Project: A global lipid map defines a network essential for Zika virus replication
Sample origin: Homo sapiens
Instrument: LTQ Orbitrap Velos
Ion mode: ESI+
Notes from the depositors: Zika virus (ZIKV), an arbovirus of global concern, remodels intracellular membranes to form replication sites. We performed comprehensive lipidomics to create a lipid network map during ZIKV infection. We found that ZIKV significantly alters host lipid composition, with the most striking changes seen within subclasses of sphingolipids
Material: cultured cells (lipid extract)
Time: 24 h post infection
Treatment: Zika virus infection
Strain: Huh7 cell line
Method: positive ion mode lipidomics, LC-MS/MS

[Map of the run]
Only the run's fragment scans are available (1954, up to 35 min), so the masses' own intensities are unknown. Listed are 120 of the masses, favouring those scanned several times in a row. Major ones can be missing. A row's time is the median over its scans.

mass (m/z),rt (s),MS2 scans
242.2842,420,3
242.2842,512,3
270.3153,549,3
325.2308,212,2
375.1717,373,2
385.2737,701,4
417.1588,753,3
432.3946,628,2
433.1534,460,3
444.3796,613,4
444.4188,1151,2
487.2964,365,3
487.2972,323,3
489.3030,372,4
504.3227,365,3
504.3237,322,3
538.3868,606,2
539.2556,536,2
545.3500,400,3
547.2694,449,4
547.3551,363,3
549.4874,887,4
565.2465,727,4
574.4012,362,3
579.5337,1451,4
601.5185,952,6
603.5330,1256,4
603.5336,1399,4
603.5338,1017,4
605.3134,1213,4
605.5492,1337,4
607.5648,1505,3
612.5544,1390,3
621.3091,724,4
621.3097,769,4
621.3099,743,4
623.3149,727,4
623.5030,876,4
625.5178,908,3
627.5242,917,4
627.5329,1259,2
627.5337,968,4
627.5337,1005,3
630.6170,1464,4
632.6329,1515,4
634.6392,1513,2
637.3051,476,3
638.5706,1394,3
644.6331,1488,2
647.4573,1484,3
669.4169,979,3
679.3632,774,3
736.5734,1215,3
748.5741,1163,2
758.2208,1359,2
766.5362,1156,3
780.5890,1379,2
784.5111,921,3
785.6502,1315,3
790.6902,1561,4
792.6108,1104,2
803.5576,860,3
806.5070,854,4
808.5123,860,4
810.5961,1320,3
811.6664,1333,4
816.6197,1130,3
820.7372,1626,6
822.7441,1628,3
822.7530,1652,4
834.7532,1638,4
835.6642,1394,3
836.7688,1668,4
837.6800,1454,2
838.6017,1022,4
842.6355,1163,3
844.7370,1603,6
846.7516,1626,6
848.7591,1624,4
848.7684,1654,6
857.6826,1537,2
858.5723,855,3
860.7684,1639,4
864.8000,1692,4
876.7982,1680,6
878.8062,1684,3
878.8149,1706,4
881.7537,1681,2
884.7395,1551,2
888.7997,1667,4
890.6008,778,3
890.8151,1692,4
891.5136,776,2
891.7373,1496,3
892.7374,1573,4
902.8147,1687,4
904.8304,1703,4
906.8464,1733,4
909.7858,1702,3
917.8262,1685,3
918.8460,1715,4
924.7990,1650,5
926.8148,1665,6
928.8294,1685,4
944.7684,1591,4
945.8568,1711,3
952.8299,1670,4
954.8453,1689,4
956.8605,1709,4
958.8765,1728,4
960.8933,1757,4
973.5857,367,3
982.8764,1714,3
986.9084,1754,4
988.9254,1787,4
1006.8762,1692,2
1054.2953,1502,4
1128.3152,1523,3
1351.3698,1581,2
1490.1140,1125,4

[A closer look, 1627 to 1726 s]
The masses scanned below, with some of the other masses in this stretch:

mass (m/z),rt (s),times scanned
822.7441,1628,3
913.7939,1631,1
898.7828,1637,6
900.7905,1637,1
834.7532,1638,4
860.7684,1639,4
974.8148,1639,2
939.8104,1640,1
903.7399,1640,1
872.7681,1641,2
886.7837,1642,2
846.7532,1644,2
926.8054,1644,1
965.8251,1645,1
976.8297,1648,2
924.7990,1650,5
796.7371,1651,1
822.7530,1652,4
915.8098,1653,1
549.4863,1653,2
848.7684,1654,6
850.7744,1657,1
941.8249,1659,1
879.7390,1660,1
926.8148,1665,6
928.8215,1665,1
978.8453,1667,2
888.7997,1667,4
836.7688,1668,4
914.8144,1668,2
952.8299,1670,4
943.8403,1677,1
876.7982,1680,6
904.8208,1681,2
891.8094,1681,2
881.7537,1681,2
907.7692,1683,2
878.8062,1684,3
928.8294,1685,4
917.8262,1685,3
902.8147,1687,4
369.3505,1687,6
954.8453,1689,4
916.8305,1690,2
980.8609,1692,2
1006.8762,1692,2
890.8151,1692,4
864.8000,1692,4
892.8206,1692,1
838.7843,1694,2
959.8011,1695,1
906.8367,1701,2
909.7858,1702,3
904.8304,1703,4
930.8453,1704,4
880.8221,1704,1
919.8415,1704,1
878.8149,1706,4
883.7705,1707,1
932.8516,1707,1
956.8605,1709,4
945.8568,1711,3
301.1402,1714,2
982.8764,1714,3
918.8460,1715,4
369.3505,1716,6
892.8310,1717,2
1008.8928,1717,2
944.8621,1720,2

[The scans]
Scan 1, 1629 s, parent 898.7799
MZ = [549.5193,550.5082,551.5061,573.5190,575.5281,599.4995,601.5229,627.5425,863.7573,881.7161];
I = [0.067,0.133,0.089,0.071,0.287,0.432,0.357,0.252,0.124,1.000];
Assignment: Ion formula probably C57H104NO6+. A better scan would help confirm this.

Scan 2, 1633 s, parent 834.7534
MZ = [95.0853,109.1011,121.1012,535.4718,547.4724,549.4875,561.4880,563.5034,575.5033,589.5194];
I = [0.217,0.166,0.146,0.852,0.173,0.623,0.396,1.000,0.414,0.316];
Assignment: Level 3: TG 49:2 | C52H96O6 | [M+NH4]+.
Annotated peaks: 95.0853 C7H11+; 109.1011 C8H13+; 121.1012 C9H13+; 535.4718 C34H63O4+; 547.4724 C35H63O4+; 549.4875 C35H65O4+; 561.4880 C36H65O4+; 563.5034 C36H67O4+; 575.5033 C37H67O4+; 589.5194 C38H69O4+

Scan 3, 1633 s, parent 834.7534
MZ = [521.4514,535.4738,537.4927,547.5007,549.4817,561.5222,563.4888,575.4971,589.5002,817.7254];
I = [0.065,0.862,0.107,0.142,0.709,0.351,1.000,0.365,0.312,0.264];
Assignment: The ion is C52H100NO6+. Confidence 0.97. Likely class: Glycerolipids.
Annotated peaks: 535.4738 C34H63O4+; 561.5222 C37H69O3+; 563.4888 C35H65NO4+•; 817.7254 C52H97O6+

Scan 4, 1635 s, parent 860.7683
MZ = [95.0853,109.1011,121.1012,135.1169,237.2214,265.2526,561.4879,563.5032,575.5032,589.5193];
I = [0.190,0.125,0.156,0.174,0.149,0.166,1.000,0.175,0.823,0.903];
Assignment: triacylglycerol; TG 51:3; C54H98O6; [M+NH4]+.
Annotated peaks: 95.0853 C7H11+; 109.1011 C8H13+; 121.1012 C9H13+; 135.1169 C10H15+; 237.2214 C16H29O+; 265.2526 C18H33O+; 561.4879 C36H65O4+; 563.5032 C36H67O4+; 575.5032 C37H67O4+; 589.5193 C38H69O4+

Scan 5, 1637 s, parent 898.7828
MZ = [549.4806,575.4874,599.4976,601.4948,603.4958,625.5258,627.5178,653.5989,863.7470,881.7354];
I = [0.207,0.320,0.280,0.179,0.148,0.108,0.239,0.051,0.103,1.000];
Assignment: The ion is C57H104NO6+.

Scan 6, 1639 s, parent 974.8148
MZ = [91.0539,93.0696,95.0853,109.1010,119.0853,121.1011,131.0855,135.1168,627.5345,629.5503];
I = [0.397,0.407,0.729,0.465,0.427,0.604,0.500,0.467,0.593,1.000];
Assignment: triacylglycerol; TG 60:9; C63H104O6; [M+NH4]+.
Annotated peaks: 91.0539 C7H7+; 93.0696 C7H9+; 95.0853 C7H11+; 109.1010 C8H13+; 119.0853 C9H11+; 121.1011 C9H13+; 131.0855 C10H11+; 135.1168 C10H15+; 627.5345 C41H71O4+; 629.5503 C41H73O4+

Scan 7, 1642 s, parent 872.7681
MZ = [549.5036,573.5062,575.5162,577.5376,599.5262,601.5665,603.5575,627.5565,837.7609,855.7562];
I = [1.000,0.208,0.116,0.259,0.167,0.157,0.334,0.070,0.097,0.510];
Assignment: Ion formula probably C55H102NO6+.

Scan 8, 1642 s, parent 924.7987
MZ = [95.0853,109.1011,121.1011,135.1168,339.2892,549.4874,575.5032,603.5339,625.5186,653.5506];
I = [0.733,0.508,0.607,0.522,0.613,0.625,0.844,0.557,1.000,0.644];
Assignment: Lipid: TG 56:6 (C59H102O6, [M+NH4]+).
Annotated peaks: 95.0853 C7H11+; 109.1011 C8H13+; 121.1011 C9H13+; 135.1168 C10H15+; 339.2892 C21H39O3+; 549.4874 C35H65O4+; 575.5032 C37H67O4+; 603.5339 C39H71O4+; 625.5186 C41H69O4+; 653.5506 C43H73O4+

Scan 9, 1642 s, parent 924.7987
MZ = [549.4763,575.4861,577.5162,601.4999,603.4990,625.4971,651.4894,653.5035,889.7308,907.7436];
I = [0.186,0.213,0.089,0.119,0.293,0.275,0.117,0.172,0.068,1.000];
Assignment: Ion formula probably C59H106NO6+. Some main peaks are unassigned, so the spectrum may be mixed.

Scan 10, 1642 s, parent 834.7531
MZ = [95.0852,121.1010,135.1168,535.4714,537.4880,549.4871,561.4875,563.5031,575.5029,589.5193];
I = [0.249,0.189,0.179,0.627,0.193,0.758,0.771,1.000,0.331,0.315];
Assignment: [M+NH4]+ of TG 49:2, C52H96O6 (rule-based lipid annotation).
Annotated peaks: 95.0852 C7H11+; 121.1010 C9H13+; 135.1168 C10H15+; 535.4714 C34H63O4+; 537.4880 C34H65O4+; 549.4871 C35H65O4+; 561.4875 C36H65O4+; 563.5031 C36H67O4+; 575.5029 C37H67O4+; 589.5193 C38H69O4+

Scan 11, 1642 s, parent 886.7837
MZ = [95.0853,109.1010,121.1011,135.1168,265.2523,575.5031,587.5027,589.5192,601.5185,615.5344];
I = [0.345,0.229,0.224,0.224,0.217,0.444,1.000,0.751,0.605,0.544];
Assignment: Lipid: TG 53:4 (C56H100O6, [M+NH4]+). Sum composition; the individual chains are not resolved.
Annotated peaks: 95.0853 C7H11+; 109.1010 C8H13+; 121.1011 C9H13+; 135.1168 C10H15+; 265.2523 C18H33O+; 575.5031 C37H67O4+; 587.5027 C38H67O4+; 589.5192 C38H69O4+; 601.5185 C39H69O4+; 615.5344 C40H71O4+

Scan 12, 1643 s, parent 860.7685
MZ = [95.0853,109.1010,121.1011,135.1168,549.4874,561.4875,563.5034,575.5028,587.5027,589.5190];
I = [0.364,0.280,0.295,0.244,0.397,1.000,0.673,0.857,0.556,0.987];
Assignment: Level 3: TG 51:3 | C54H98O6 | [M+NH4]+.
Annotated peaks: 95.0853 C7H11+; 109.1010 C8H13+; 121.1011 C9H13+; 135.1168 C10H15+; 549.4874 C35H65O4+; 561.4875 C36H65O4+; 563.5034 C36H67O4+; 575.5028 C37H67O4+; 587.5027 C38H67O4+; 589.5190 C38H69O4+

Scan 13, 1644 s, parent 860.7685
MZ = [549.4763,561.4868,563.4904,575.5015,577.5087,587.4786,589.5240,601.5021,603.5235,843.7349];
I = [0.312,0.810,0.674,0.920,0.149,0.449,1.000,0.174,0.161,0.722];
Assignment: The ion is C54H102NO6+. Confidence 0.98. Likely class: Glycerolipids.
Annotated peaks: 549.4763 C34H63NO4+•; 561.4868 C36H65O4+; 563.4904 C35H65NO4+•; 575.5015 C37H67O4+; 603.5235 C38H69NO4+•

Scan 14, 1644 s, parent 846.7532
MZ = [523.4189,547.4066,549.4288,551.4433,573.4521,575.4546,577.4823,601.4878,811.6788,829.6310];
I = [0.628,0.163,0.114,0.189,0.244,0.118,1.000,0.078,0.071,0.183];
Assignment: Ion formula probably C53H100NO6+.

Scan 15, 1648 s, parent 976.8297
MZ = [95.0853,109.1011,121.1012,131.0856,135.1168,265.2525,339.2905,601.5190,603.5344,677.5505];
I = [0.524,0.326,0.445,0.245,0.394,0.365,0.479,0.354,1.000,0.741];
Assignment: [M+NH4]+ of TG 60:8, C63H106O6 (rule-based lipid annotation).
Annotated peaks: 95.0853 C7H11+; 109.1011 C8H13+; 121.1012 C9H13+; 131.0856 C10H11+; 135.1168 C10H15+; 265.2525 C18H33O+; 339.2905 C21H39O3+; 601.5190 C39H69O4+; 603.5344 C39H71O4+; 677.5505 C45H73O4+

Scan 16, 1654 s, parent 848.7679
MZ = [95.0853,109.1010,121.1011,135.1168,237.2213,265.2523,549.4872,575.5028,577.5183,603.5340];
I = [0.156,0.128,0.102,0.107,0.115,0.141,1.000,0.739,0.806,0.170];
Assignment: [M+NH4]+ of TG 50:2, C53H98O6 (rule-based lipid annotation).
Annotated peaks: 95.0853 C7H11+; 109.1010 C8H13+; 121.1011 C9H13+; 135.1168 C10H15+; 237.2213 C16H29O+; 265.2523 C18H33O+; 549.4872 C35H65O4+; 575.5028 C37H67O4+; 577.5183 C37H69O4+; 603.5340 C39H71O4+

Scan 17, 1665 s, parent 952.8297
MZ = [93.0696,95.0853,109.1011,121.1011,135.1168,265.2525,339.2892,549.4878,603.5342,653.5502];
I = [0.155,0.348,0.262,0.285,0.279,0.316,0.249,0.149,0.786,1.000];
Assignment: Lipid: TG 58:6 (C61H106O6, [M+NH4]+).
Annotated peaks: 93.0696 C7H9+; 95.0853 C7H11+; 109.1011 C8H13+; 121.1011 C9H13+; 135.1168 C10H15+; 265.2525 C18H33O+; 339.2892 C21H39O3+; 549.4878 C35H65O4+; 603.5342 C39H71O4+; 653.5502 C43H73O4+

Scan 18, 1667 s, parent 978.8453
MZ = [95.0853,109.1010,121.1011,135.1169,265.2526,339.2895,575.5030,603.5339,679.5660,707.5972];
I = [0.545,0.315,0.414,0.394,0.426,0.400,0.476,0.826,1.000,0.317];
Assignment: triacylglycerol; TG 60:7; C63H108O6; [M+NH4]+.
Annotated peaks: 95.0853 C7H11+; 109.1010 C8H13+; 121.1011 C9H13+; 135.1169 C10H15+; 265.2526 C18H33O+; 339.2895 C21H39O3+; 575.5030 C37H67O4+; 603.5339 C39H71O4+; 679.5660 C45H75O4+; 707.5972 C47H79O4+

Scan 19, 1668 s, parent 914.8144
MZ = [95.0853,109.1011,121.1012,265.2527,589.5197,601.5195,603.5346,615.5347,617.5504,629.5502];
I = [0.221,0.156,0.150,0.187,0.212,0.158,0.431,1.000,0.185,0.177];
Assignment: Level 3: TG 55:4 | C58H104O6 | [M+NH4]+.
Annotated peaks: 95.0853 C7H11+; 109.1011 C8H13+; 121.1012 C9H13+; 265.2527 C18H33O+; 589.5197 C38H69O4+; 601.5195 C39H69O4+; 603.5346 C39H71O4+; 615.5347 C40H71O4+; 617.5504 C40H73O4+; 629.5502 C41H73O4+

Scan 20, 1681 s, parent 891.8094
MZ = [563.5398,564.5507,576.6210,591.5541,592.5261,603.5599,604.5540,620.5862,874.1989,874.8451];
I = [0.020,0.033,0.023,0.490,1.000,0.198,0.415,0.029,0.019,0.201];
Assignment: Ion formula probably C55H107N2O6+. This ion alone may not settle the call.

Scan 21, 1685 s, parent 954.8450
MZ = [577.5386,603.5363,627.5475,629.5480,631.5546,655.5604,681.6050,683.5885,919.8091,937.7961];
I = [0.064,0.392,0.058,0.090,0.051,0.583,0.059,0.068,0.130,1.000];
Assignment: [M+NH4]+ of TG 58:5, C61H108O6 (rule-based lipid annotation).
Annotated peaks: 603.5363 C39H71O4+; 629.5480 C41H73O4+; 919.8091 C61H107O5+

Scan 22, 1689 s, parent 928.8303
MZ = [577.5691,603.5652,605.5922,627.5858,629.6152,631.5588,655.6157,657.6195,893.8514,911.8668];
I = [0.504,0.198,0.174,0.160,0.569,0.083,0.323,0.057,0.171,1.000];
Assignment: The ion is C59H110NO6+.

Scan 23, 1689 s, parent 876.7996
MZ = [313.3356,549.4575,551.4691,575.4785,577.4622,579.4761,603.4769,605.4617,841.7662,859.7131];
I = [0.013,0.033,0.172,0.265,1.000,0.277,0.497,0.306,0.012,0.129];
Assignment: The ion is C55H106NO6+. A better scan would help confirm this. Some main peaks are unassigned, so the spectrum may be mixed.

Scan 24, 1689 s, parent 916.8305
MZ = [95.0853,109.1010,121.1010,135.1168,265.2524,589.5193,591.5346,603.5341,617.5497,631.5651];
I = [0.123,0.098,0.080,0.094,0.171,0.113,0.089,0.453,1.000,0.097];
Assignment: Lipid: TG 55:3 (C58H106O6, [M+NH4]+). Only the total of carbons and double bonds is known.
Annotated peaks: 95.0853 C7H11+; 109.1010 C8H13+; 121.1010 C9H13+; 135.1168 C10H15+; 265.2524 C18H33O+; 589.5193 C38H69O4+; 591.5346 C38H71O4+; 603.5341 C39H71O4+; 617.5497 C40H73O4+; 631.5651 C41H75O4+

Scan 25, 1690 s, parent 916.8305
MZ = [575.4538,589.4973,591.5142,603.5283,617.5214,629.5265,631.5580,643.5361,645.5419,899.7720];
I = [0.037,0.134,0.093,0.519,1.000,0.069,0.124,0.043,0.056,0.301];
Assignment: The ion is C58H110NO6+. Some main peaks are unassigned, so the spectrum may be mixed.

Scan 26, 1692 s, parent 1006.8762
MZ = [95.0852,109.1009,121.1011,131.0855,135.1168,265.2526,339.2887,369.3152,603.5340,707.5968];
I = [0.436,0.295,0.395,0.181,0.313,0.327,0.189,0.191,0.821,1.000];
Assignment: [M+NH4]+ of TG 62:7, C65H112O6 (rule-based lipid annotation).
Annotated peaks: 95.0852 C7H11+; 109.1009 C8H13+; 121.1011 C9H13+; 131.0855 C10H11+; 135.1168 C10H15+; 265.2526 C18H33O+; 339.2887 C21H39O3+; 369.3152 C26H41O+; 603.5340 C39H71O4+; 707.5968 C47H79O4+

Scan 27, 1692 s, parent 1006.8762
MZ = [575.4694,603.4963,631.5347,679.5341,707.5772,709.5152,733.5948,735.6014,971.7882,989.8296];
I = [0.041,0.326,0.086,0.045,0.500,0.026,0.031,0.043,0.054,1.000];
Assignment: Ion formula probably C65H116NO6+. Some main peaks are unassigned, so the spectrum may be mixed.

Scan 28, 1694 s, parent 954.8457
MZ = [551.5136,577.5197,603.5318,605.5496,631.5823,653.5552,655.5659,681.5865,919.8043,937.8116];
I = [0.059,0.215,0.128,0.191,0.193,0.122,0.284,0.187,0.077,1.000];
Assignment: The ion is C61H112NO6+.

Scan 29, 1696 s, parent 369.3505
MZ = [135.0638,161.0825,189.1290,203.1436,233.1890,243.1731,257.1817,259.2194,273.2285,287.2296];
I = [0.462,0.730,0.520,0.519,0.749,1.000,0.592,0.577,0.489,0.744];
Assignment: Ion formula probably C27H45+. A better scan would help confirm this. Some main peaks are unassigned, so the spectrum may be mixed.

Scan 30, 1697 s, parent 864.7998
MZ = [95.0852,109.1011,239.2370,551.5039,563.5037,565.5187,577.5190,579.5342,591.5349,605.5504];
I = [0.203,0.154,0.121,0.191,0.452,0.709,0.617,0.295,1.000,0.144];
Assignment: triacylglycerol; TG 51:1; C54H102O6; [M+NH4]+.
Annotated peaks: 95.0852 C7H11+; 109.1011 C8H13+; 239.2370 C16H31O+; 551.5039 C35H67O4+; 563.5037 C36H67O4+; 565.5187 C36H69O4+; 577.5190 C37H69O4+; 579.5342 C37H71O4+; 591.5349 C38H71O4+; 605.5504 C39H73O4+

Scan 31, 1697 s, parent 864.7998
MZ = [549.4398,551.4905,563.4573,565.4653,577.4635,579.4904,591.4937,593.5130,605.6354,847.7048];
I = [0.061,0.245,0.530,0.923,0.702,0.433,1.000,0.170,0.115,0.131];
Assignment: The ion is C54H106NO6+. A better scan would help confirm this. Some main peaks are unassigned, so the spectrum may be mixed.

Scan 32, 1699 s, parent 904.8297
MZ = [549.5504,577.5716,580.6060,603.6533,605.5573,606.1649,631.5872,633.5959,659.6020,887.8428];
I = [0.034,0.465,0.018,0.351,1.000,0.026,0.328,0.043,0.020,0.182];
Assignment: The ion is C57H110NO6+. A better scan would help confirm this.

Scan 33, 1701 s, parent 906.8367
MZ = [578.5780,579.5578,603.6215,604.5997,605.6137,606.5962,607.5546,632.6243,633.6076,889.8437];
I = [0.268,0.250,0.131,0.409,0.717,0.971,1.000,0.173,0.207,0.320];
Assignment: Ion formula probably C57H110NO6+. What was isolated is the M+2 isotope of that ion. Confidence 0.62.

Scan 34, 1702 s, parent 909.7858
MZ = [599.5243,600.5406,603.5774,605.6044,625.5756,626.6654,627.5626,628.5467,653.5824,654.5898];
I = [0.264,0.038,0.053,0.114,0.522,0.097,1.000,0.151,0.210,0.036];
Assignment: The ion is C57H106NaO6+. A better scan would help confirm this.

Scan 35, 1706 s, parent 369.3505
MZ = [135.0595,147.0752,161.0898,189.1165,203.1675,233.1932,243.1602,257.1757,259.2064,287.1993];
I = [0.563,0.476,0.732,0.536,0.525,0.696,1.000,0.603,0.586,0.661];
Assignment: The ion is C27H45+. A better scan would help confirm this. Some main peaks are unassigned, so the spectrum may be mixed.

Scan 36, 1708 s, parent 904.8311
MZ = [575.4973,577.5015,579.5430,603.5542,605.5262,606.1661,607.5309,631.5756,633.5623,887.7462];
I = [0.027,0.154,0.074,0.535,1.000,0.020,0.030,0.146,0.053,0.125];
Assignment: The ion is C57H110NO6+. A better scan would help confirm this. Some main peaks are unassigned, so the spectrum may be mixed.

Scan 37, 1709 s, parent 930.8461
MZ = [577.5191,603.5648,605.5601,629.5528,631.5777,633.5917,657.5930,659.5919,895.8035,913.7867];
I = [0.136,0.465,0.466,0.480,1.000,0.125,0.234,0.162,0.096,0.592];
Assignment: The ion is C59H112NO6+.

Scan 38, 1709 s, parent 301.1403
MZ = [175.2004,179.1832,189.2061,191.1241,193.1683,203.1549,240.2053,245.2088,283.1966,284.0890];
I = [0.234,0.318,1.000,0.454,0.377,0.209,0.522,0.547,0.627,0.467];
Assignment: Ion formula probably C16H22NaO4+. A better scan would help confirm this.

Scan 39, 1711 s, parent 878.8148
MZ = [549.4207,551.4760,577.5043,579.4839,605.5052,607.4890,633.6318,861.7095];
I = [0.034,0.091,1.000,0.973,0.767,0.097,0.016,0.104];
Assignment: Ion formula probably C55H108NO6+. Confidence 0.61.
Annotated peaks: 577.5043 C36H67NO4+•; 579.4839 C35H65NO5+•

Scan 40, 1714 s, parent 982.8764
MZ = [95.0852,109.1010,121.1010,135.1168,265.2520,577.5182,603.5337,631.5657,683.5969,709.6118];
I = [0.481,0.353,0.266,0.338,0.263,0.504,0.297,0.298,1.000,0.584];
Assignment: Lipid: TG 60:5 (C63H112O6, [M+NH4]+).
Annotated peaks: 95.0852 C7H11+; 109.1010 C8H13+; 121.1010 C9H13+; 135.1168 C10H15+; 265.2520 C18H33O+; 577.5182 C37H69O4+; 603.5337 C39H71O4+; 631.5657 C41H75O4+; 683.5969 C45H79O4+; 709.6118 C47H81O4+

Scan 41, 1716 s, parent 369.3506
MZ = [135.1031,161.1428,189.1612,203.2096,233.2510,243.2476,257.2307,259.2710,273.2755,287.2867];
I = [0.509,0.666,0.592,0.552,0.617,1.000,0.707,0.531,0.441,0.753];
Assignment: Ion formula probably C27H45+. A better scan would help confirm this. Some main peaks are unassigned, so the spectrum may be mixed.

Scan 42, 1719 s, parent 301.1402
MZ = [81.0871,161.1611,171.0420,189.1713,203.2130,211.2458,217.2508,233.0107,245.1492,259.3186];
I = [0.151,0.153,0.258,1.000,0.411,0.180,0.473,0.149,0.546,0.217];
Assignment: Ion formula probably C16H22NaO4+. A better scan would help confirm this.

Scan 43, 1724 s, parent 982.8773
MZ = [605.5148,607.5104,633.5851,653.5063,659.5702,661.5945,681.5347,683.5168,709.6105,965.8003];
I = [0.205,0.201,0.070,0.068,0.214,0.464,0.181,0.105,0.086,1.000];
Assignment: Ion formula probably C63H116NO6+. Some main peaks are unassigned, so the spectrum may be mixed.

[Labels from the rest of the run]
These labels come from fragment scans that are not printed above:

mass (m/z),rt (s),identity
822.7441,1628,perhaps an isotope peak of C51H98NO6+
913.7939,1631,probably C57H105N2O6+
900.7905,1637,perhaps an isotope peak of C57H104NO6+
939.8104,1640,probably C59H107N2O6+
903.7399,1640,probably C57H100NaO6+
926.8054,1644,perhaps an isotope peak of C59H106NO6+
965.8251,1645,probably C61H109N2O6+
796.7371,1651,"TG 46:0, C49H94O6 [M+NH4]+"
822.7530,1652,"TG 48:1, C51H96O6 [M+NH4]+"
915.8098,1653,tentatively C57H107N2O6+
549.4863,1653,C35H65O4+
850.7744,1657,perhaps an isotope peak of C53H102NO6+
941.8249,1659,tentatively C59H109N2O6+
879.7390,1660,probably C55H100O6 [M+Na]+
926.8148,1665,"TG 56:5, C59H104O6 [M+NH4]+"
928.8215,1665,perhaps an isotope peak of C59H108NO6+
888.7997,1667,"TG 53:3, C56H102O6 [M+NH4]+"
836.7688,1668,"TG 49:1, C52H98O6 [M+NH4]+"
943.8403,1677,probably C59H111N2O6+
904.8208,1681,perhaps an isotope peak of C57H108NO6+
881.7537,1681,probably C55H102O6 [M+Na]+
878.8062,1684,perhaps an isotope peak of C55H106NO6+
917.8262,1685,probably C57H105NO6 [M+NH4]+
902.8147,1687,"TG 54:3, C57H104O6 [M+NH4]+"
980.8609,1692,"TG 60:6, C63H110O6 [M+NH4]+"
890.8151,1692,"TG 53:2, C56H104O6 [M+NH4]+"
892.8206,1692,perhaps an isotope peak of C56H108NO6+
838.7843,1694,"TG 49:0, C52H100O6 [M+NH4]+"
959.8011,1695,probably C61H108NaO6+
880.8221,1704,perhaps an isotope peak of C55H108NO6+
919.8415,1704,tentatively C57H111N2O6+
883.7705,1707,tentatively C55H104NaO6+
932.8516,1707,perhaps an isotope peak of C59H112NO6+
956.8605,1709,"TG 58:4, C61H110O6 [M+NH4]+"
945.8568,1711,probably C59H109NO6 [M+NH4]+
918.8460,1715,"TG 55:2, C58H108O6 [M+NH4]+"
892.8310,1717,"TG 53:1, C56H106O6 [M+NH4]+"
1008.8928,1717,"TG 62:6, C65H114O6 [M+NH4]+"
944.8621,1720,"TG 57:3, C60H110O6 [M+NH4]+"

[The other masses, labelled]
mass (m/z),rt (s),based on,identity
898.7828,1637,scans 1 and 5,tentatively C57H104NO6+
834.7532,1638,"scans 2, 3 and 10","TG 49:2, C52H96O6 [M+NH4]+"
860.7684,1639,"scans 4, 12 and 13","TG 51:3, C54H98O6 [M+NH4]+"
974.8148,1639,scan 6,"TG 60:9, C63H104O6 [M+NH4]+"
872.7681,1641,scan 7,tentatively C55H102NO6+
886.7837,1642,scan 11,"TG 53:4, C56H100O6 [M+NH4]+"
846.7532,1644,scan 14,tentatively C53H100NO6+
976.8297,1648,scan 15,"TG 60:8, C63H106O6 [M+NH4]+"
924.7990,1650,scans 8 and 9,"TG 56:6, C59H102O6 [M+NH4]+"
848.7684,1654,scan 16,"TG 50:2, C53H98O6 [M+NH4]+"
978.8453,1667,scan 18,"TG 60:7, C63H108O6 [M+NH4]+"
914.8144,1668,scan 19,"TG 55:4, C58H104O6 [M+NH4]+"
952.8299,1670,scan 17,"TG 58:6, C61H106O6 [M+NH4]+"
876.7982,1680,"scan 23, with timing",probably [M+NH4]+ of the molecule that gives 881.7537 (C55H102O6)
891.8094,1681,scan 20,tentatively C55H107N2O6+
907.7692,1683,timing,probably [M+Na]+ of the molecule that gives 902.8147 (TG 54:3)
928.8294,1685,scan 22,probably C59H110NO6+
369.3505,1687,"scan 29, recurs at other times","tentatively C27H45+ (the spectrum may be mixed) (perhaps background, or a peak's tail)"
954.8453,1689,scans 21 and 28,"TG 58:5, C61H108O6 [M+NH4]+"
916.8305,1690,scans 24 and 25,"TG 55:3, C58H106O6 [M+NH4]+"
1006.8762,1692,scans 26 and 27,"TG 62:7, C65H112O6 [M+NH4]+"
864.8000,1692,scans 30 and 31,"TG 51:1, C54H102O6 [M+NH4]+"
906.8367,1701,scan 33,perhaps an isotope peak of C57H110NO6+
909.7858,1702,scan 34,probably C57H106NaO6+
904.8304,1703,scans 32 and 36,probably C57H110NO6+
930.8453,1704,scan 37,probably C59H112NO6+
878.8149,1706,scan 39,tentatively C55H108NO6+
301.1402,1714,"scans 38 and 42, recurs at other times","tentatively C16H22NaO4+ (perhaps background, or a peak's tail)"
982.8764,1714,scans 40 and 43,"TG 60:5, C63H112O6 [M+NH4]+"
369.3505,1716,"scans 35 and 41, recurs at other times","probably C27H45+ (the spectrum may be mixed) (perhaps background, or a peak's tail)"

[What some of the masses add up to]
- At 1681 s, 2 masses probably come from one molecule, C55H102O6: 881.7537 [M+Na]+ and 876.7982 [M+NH4]+.
- At 1687 s, 2 masses probably come from one molecule, TG 54:3 (C57H104O6): 902.8147 [M+NH4]+ and 907.7692 [M+Na]+.